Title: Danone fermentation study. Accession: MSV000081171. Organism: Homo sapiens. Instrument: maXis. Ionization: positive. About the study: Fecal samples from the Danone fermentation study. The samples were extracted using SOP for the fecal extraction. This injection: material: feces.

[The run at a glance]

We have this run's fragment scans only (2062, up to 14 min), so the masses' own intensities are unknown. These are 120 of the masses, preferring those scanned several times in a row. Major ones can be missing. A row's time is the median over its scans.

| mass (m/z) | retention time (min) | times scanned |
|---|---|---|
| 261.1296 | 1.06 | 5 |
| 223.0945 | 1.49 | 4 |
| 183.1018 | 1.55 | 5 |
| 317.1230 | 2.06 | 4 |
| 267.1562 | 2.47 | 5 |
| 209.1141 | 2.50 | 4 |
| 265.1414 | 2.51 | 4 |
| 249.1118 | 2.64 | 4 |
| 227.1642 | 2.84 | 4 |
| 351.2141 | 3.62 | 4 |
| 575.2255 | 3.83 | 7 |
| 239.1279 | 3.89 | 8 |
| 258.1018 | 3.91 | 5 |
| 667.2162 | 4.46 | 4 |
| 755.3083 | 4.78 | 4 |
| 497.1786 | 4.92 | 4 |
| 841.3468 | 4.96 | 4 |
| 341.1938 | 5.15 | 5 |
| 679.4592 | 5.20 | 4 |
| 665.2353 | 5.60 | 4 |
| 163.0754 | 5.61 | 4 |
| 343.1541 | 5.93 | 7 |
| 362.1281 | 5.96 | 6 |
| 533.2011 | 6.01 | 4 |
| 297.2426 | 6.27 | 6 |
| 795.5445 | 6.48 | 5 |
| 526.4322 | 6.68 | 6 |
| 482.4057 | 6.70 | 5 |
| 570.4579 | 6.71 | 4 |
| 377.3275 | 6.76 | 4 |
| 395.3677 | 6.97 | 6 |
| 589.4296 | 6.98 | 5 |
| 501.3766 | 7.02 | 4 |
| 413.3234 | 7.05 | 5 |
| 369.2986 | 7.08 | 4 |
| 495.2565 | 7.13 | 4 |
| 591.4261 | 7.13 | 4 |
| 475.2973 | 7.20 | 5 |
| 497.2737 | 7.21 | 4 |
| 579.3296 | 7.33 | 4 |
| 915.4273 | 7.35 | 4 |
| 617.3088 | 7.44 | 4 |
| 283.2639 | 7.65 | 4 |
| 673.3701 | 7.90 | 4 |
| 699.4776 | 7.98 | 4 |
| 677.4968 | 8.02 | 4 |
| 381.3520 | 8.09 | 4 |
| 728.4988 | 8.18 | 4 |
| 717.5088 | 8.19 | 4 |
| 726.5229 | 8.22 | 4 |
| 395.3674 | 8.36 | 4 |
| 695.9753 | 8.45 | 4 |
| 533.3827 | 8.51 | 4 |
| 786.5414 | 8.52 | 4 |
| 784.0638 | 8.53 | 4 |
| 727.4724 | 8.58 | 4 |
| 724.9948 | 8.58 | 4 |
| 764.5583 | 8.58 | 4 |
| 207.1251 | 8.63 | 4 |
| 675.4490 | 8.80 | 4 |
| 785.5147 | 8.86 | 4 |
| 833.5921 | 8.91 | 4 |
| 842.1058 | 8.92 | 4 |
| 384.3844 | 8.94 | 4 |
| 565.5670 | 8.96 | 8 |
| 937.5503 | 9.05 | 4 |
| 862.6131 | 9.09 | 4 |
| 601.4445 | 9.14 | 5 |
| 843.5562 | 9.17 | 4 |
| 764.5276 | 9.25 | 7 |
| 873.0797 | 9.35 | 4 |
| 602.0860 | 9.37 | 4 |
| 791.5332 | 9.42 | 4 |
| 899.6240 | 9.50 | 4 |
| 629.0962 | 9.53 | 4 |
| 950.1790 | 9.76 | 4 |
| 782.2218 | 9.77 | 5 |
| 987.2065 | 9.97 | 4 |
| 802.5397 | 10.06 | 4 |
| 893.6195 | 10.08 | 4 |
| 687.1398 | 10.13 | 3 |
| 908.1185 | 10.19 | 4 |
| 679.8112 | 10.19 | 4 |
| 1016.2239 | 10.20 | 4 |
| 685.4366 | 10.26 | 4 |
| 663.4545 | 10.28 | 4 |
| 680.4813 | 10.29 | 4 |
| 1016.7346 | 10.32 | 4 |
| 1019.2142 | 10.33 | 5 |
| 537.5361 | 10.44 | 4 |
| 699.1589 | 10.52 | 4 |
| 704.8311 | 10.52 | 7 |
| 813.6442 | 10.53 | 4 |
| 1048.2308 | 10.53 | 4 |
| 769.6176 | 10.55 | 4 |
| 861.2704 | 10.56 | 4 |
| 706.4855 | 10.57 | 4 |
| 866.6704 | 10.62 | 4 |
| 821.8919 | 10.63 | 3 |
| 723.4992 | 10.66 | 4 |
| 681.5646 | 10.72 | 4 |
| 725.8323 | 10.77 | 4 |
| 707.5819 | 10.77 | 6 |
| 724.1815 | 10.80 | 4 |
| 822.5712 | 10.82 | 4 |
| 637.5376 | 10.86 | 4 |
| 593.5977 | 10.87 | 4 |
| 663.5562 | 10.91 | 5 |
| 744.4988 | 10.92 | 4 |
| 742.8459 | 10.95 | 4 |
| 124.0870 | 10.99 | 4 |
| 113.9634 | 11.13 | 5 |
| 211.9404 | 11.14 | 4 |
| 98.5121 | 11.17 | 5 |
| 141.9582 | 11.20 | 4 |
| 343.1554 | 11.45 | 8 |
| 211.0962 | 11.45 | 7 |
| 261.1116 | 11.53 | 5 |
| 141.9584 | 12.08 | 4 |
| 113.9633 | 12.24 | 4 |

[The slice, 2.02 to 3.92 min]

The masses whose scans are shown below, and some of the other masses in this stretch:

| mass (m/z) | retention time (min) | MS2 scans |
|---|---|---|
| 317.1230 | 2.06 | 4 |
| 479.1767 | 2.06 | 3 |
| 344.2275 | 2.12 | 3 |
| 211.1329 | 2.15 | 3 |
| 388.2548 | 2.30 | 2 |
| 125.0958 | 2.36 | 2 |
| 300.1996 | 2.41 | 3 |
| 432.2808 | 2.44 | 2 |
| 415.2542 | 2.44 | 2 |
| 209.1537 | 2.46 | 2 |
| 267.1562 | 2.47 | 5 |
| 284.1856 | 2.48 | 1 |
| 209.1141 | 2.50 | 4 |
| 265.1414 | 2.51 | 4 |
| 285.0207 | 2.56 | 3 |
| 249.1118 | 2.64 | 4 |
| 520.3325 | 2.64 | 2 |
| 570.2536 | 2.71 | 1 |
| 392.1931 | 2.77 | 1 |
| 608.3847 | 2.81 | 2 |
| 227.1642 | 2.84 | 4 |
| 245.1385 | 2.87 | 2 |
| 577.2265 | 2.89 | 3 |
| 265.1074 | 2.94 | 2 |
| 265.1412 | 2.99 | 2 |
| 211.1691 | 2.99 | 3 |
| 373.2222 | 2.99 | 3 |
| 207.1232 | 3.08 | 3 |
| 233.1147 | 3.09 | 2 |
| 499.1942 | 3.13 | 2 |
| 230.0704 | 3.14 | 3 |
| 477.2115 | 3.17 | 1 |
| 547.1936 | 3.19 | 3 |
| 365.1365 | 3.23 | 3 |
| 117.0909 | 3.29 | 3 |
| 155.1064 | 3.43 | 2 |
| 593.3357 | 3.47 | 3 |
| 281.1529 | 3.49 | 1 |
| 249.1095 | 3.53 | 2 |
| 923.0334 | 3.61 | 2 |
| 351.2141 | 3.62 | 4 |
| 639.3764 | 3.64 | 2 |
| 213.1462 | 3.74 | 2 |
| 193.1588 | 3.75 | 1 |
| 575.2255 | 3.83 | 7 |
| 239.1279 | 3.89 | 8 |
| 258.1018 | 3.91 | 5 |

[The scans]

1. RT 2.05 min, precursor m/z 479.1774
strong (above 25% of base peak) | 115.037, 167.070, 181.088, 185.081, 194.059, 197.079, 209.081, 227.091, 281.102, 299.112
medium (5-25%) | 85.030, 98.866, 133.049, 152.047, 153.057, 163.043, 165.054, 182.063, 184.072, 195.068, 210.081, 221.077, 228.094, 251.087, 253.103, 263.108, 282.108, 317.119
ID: Level 3: C20H30O13 | [M+H]+ | Kelampayoside A or isomer | OC1C(O)C(COC2OCC(O)(CO)C2O)OC(Oc2cc(OC)c(OC)c(OC)c2)C1O The spectrum does not separate it from 2-[(3,4,5-trihydroxyoxan-2-yl)oxymethyl]-6-(3,4,5-trimethoxyphenoxy)oxane-3,4,5-triol (COc1cc(OC2OC(COC3OCC(O)C(O)C3O)C(O)C(O)C2O)cc(OC)c1OC).
Fragment ions:
- 299.112 C14H19O7+
- 281.102 C14H17O6+
- 227.091 C11H15O5+
- 209.081 C11H13O4+
- 185.081 C9H13O4+
- 167.070 C9H11O3+
- 165.054 C9H9O3+
- 152.047 C8H8O3+•
- 133.049 C5H9O4+

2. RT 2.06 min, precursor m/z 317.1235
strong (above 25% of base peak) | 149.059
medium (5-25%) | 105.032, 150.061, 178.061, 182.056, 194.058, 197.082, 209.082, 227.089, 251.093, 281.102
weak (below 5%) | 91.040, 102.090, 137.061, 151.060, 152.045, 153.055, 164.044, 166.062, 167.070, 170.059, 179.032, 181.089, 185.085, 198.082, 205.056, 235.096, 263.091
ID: Ion formula C14H21O8+; adduct and structure open. Possibly formed in the source. Confidence 0.98.
Fragment ions:
- 281.102 C14H17O6+ loss of 2 H2O
- 235.096 C13H15O4+
- 209.082 C11H13O4+
- 194.058 C10H10O4+•
- 167.070 C9H11O3+
- 149.059 C9H9O2+
- 91.040 C3H7O3+

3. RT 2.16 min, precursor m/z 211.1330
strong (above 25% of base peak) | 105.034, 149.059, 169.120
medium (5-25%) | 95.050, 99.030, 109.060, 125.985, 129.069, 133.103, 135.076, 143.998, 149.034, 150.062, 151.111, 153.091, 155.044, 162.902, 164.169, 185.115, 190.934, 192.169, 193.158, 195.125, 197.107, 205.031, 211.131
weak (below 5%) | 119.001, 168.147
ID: Ion formula C12H19O3+; adduct and structure open. Confidence 0.93.
Ranked candidates for C12H18O3 [M+H]+:
- 3-[(4R)-4-methyl-6-oxocyclohexen-1-yl]propyl acetate, CC(=O)OCCCC1=CCC(C)CC1=O: 0.04
- Jasmonic acid, CCC=CCC1C(=O)CCC1CC(=O)O: 0.04
- 5-(5-oxocyclopenten-1-yl)pentyl acetate, CC(=O)OCCCCCC1=CCCC1=O: 0.04
- not listed: 0.88
Fragment ions:
- 211.131 precursor
- 153.091 C9H13O2+ loss of C3H6O
- 151.111 C10H15O+ loss of C2H4O2
- 149.059 C9H9O2+
- 129.069 C10H9+
- 105.034 C7H5O+
- 95.050 C6H7O+

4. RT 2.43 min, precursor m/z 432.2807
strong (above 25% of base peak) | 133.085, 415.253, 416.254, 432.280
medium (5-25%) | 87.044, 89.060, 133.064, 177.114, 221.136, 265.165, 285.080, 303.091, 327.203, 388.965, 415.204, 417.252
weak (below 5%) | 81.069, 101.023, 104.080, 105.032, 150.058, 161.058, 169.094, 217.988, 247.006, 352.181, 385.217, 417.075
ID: Ion formula C18H42NO10+; adduct and structure open. Confidence 1.00. Class: Organooxygen compounds.
Fragment ions:
- 432.280 precursor
- 415.253 C18H39O10+ loss of NH3
- 177.114 C11H15NO+•
- 133.085 C6H13O3+
- 133.064 C9H9O+
- 89.060 C4H9O2+
- 87.044 C4H7O2+
- 81.069 C6H9+

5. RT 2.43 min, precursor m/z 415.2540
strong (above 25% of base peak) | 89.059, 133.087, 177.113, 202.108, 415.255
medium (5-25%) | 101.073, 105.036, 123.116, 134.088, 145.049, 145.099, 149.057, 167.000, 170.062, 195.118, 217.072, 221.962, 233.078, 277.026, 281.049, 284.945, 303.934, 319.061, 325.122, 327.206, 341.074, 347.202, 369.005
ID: Likely Nonaethylene glycol, OCCOCCOCCOCCOCCOCCOCCOCCOCCO (C18H38O10, [M+H]+).

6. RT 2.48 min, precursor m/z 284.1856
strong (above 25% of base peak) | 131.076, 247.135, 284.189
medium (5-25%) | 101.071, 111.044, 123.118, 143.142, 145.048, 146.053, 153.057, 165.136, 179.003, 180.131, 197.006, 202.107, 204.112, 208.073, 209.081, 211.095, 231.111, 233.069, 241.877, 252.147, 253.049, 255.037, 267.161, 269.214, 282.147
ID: Ion formula probably C15H26NO4+.

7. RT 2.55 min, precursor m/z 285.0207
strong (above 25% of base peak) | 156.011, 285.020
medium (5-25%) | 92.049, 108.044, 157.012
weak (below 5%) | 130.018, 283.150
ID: Level 2: Sulfachloropyridazine | C10H9ClN4O2S | [M+H]+ | Nc1ccc(S(=O)(=O)Nc2ccc(Cl)nn2)cc1 Ambiguous: Sulfaclozine (Nc1ccc(S(=O)(=O)Nc2cncc(Cl)n2)cc1) fits too.
Fragment ions:
- 285.020 precursor
- 156.011 C6H6NO2S+
- 108.044 C6H6NO+
- 92.049 C6H6N+

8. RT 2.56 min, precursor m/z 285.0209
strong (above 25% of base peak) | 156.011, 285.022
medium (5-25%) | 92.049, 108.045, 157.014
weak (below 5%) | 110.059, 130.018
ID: Level 2: Sulfachloropyridazine | C10H9ClN4O2S | [M+H]+ | c1cc(S(=O)(=O)Nc2ccc(Cl)nn2)ccc1N The isomer Sulfaclozine (Nc1ccc(S(=O)(=O)Nc2cncc(Cl)n2)cc1) fits about as well. Class: Benzene and substituted derivatives.
Fragment ions:
- 285.022 precursor
- 156.011 C6H6NO2S+
- 110.059 C6H8NO+
- 108.045 C6H6NO+
- 92.049 C6H6N+

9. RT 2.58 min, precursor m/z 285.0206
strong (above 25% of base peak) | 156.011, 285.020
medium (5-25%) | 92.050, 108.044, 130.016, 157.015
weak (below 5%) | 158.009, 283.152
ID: Sulfachloropyridazine, C10H9ClN4O2S, [M+H]+, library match (level 2). SMILES Nc1ccc(S(=O)(=O)Nc2ccc(Cl)nn2)cc1 The isomer Sulfaclozine (Nc1ccc(S(=O)(=O)Nc2cncc(Cl)n2)cc1) fits about as well. Class: Benzenoids / Benzene and substituted derivatives.
Fragment ions:
- 285.020 precursor
- 156.011 C6H6NO2S+
- 130.016 C4H5ClN3+
- 108.044 C6H6NO+
- 92.050 C6H6N+

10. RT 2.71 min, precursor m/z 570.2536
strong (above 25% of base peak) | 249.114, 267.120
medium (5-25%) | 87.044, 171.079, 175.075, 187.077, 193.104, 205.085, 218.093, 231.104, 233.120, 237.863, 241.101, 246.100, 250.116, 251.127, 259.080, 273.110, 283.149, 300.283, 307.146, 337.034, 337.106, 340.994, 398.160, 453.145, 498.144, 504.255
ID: Ion formula C27H40NO12+; adduct and structure open. Confidence 0.99. Class: Lignan glycosides.
Fragment ions:
- 283.149 C22H19+
- 273.110 C16H17O4+
- 259.080 C11H15O7+
- 251.127 C14H19O4+
- 249.114 C17H15NO+•
- 241.101 C19H13+
- 233.120 C17H15N+•
- 205.085 C12H13O3+
- 175.075 C11H11O2+
- 87.044 C4H7O2+

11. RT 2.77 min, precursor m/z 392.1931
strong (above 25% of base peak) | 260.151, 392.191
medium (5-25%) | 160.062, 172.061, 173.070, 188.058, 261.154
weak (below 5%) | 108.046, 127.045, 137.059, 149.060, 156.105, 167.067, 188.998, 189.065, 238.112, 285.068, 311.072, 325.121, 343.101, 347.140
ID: C18H26N5O5+; most likely C18H25N5O5 as [M+H]+. No structure assigned. Confidence 0.93.
Ranked candidates for C18H25N5O5 [M+H]+:
- CCCCCC(O)c1cnc2c3ncn(C4OC(CO)C(O)C4O)c3ncn12 (in silico): 0.19
- CCCCCC(O)C#Cc1nc(N)c2ncn(C3OC(CO)C(O)C3O)c2n1: 0.12
- not listed: 0.69
Fragment ions:
- 392.191 precursor
- 260.151 C13H18N5O+
- 189.065 C10H9N2O2+
- 160.062 C7H6N5+

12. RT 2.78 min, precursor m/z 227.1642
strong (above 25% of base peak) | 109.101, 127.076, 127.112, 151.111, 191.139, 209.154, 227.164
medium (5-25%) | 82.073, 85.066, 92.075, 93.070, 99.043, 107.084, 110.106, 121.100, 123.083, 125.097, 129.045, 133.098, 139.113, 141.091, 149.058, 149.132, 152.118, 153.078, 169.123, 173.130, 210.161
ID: C13H23O3+; most likely C13H22O3 as [M+H]+. No structure assigned. Confidence 0.93.
Fragment ions:
- 227.164 precursor
- 209.154 C13H21O2+ loss of H2O
- 169.123 C10H17O2+ loss of C3H6O
- 151.111 C10H15O+ loss of C3H8O2
- 149.132 C11H17+ loss of C2H6O3
- 141.091 C8H13O2+ loss of C5H10O
- 127.112 C8H15O+
- 125.097 C8H13O+
- 121.100 C9H13+
- 109.101 C8H13+
- 93.070 C7H9+

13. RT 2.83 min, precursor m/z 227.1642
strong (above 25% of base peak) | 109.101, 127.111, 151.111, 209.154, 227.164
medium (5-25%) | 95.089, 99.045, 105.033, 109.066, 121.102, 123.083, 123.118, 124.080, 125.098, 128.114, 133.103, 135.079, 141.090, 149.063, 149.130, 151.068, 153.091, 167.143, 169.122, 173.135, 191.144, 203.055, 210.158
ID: Ion formula C13H23O3+; adduct and structure open. Confidence 1.00.
Fragment ions:
- 227.164 precursor
- 209.154 C13H21O2+ loss of H2O
- 191.144 C13H19O+ loss of 2 H2O
- 169.122 C10H17O2+ loss of C3H6O
- 167.143 C11H19O+ loss of C2H4O2
- 153.091 C9H13O2+ loss of C4H10O
- 151.111 C10H15O+ loss of C3H8O2
- 127.111 C8H15O+
- 121.102 C9H13+
- 109.101 C8H13+
- 105.033 C7H5O+
- 99.045 C5H7O2+

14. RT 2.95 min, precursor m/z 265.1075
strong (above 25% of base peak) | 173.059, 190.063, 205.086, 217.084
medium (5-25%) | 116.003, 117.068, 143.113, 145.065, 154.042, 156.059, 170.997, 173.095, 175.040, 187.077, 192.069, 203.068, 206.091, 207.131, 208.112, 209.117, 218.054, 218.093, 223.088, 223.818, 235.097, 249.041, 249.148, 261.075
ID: Ion formula C14H17O5+; adduct and structure open. Confidence 1.00.
Ranked candidates for C14H16O5 [M+H]+:
- COC(=O)C=CC=Cc1cc(OC)c(O)c(OC)c1: 0.13
- not listed: 0.87
Fragment ions:
- 235.097 C13H15O4+ loss of CH2O
- 209.117 C12H17O3+ loss of C2O2
- 205.086 C12H13O3+ loss of C2H4O2
- 190.063 C11H10O3+•
- 173.059 C11H9O2+ loss of C3H8O3
- 145.065 C10H9O+

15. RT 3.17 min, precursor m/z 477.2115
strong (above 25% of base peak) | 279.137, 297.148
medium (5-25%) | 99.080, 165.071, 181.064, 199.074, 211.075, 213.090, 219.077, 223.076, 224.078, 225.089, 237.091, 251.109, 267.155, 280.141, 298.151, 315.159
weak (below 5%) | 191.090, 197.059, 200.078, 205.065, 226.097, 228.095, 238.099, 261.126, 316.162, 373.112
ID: C25H33O9+; most likely C25H32O9 as [M+H]+. No structure assigned. Confidence 0.96.
Fragment ions:
- 315.159 C19H23O4+
- 297.148 C19H21O3+
- 279.137 C19H19O2+
- 261.126 C19H17O+
- 237.091 C16H13O2+
- 223.076 C15H11O2+
- 213.090 C14H13O2+
- 211.075 C14H11O2+
- 205.065 C15H9O+
- 199.074 C13H11O2+
- 191.090 C8H15O5+
- 181.064 C13H9O+
- 99.080 C6H11O+

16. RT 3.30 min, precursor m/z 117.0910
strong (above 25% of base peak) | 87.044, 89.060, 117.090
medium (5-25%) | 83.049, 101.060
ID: C6H13O2+; most likely C6H12O2 as [M+H]+. No structure assigned. Confidence 0.98.
Ranked candidates for C6H12O2 [M+H]+:
- Butyl acetate, CCCCOC(C)=O: 0.38
- (3-ethyloxetan-2-yl)methanol, CCC1COC1CO: 0.13
- Ethyl isobutyrate, CCOC(=O)C(C)C: 0.13
- not listed: 0.36
Fragment ions:
- 117.090 precursor
- 101.060 C5H9O2+ loss of CH4
- 89.060 C4H9O2+ loss of C2H4
- 87.044 C4H7O2+ loss of C2H6
- 83.049 C5H7O+

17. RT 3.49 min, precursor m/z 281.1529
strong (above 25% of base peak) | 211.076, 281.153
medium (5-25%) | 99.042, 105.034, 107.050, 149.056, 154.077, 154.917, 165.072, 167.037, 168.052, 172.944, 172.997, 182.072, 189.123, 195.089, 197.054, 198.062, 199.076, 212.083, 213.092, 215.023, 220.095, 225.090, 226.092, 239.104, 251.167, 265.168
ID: Ion formula C19H21O2+; adduct and structure open. Confidence 0.95.
Ranked candidates for C19H20O2 [M+H]+:
- 4-O-Methylhonokiol, C=CCc1ccc(O)c(-c2ccc(OC)c(CC=C)c2)c1: 0.46
- 2-(2-methoxy-5-prop-2-enylphenyl)-4-prop-2-enylphenol, C=CCc1ccc(O)c(-c2cc(CC=C)ccc2OC)c1: 0.06
- [1,1'-Biphenyl]-4-ol, 2'-methoxy-3,5'-di-2-propenyl-, C=CCc1ccc(OC)c(-c2ccc(O)c(CC=C)c2)c1: 0.05
- not listed: 0.43
Fragment ions:
- 281.153 precursor
- 225.090 C15H13O2+ loss of C4H8
- 213.092 C14H13O2+ loss of C5H8
- 212.083 C14H12O2+•
- 211.076 C14H11O2+ loss of C5H10
- 199.076 C13H11O2+ loss of C6H10
- 182.072 C13H10O+•
- 105.034 C7H5O+

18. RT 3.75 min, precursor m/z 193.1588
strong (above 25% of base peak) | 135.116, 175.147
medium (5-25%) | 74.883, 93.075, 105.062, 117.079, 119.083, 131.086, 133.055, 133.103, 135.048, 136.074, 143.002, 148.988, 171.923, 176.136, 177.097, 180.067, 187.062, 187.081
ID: Ion formula C13H21O+; adduct and structure open. Confidence 0.97.
Fragment ions:
- 135.116 C10H15+ loss of C3H6O
- 131.086 C10H11+

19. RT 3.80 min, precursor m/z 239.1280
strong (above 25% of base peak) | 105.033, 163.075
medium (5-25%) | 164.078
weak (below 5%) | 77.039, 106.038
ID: C13H19O4+; most likely C13H18O4 as [M+H]+. No structure assigned. Confidence 1.00. Class: Benzene and substituted derivatives.
Fragment ions:
- 163.075 C10H11O2+ loss of C3H8O2
- 105.033 C7H5O+

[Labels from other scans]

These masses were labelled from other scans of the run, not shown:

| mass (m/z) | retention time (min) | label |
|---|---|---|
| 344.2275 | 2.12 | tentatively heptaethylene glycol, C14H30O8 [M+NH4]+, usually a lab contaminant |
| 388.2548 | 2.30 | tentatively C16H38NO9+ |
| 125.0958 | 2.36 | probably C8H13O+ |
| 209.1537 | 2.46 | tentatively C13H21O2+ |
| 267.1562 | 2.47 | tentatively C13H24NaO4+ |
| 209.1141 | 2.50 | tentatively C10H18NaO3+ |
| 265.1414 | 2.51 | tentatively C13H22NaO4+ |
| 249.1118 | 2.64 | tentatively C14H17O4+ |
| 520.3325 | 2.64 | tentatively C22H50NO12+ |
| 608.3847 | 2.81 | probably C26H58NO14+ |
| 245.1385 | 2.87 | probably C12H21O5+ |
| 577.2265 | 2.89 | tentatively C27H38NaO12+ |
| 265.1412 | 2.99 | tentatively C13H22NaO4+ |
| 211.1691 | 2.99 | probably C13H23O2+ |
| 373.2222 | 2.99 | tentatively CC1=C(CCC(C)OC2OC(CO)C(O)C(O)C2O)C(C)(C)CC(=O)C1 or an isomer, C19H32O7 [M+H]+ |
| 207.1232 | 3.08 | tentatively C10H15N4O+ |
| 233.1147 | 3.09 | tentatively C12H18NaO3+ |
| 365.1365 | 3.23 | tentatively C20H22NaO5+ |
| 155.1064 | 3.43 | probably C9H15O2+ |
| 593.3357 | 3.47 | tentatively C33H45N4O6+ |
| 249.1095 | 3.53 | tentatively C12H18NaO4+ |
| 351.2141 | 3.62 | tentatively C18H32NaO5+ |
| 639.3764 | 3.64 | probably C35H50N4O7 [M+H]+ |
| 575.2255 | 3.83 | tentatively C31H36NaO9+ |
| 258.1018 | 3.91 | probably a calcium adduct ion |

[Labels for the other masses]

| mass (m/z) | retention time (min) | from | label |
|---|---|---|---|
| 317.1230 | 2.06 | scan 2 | C14H21O8+ |
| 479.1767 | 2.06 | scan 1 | tentatively Kelampayoside A or an isomer, C20H30O13 [M+H]+ |
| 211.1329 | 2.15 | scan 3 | C12H19O3+ |
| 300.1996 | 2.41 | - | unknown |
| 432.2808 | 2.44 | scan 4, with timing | probably [M+NH4]+ of the molecule that gives 415.2542 (likely Nonaethylene glycol), usually a lab contaminant |
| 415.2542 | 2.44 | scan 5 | likely Nonaethylene glycol, C18H38O10 [M+H]+, usually a lab contaminant |
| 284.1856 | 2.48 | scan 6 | tentatively C15H26NO4+ |
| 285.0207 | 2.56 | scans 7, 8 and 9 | putatively Sulfachloropyridazine or an isomer, C10H9ClN4O2S [M+H]+, often an added standard |
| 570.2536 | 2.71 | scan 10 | C27H40NO12+ |
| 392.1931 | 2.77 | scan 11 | probably C18H25N5O5 [M+H]+ |
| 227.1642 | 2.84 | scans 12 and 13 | probably C13H22O3 [M+H]+ |
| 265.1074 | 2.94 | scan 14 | C14H17O5+ |
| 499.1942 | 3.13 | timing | probably [M+Na]+ of the molecule that gives 477.2115 (C25H32O9) |
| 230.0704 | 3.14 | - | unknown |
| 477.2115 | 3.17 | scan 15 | probably C25H32O9 [M+H]+ |
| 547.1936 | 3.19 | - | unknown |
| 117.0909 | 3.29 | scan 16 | probably C6H12O2 [M+H]+ |
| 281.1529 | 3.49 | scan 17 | C19H21O2+ |
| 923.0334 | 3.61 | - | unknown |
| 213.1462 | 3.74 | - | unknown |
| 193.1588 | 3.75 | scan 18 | C13H21O+ |
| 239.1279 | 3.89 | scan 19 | probably C13H18O4 [M+H]+ |

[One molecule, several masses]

- At 2.44 min, 2 masses probably come from one molecule, likely Nonaethylene glycol (C18H38O10), usually a lab contaminant: 415.2542 [M+H]+ and 432.2808 [M+NH4]+.
- At 3.17 min, 2 masses probably come from one molecule, C25H32O9: 477.2115 [M+H]+ and 499.1942 [M+Na]+.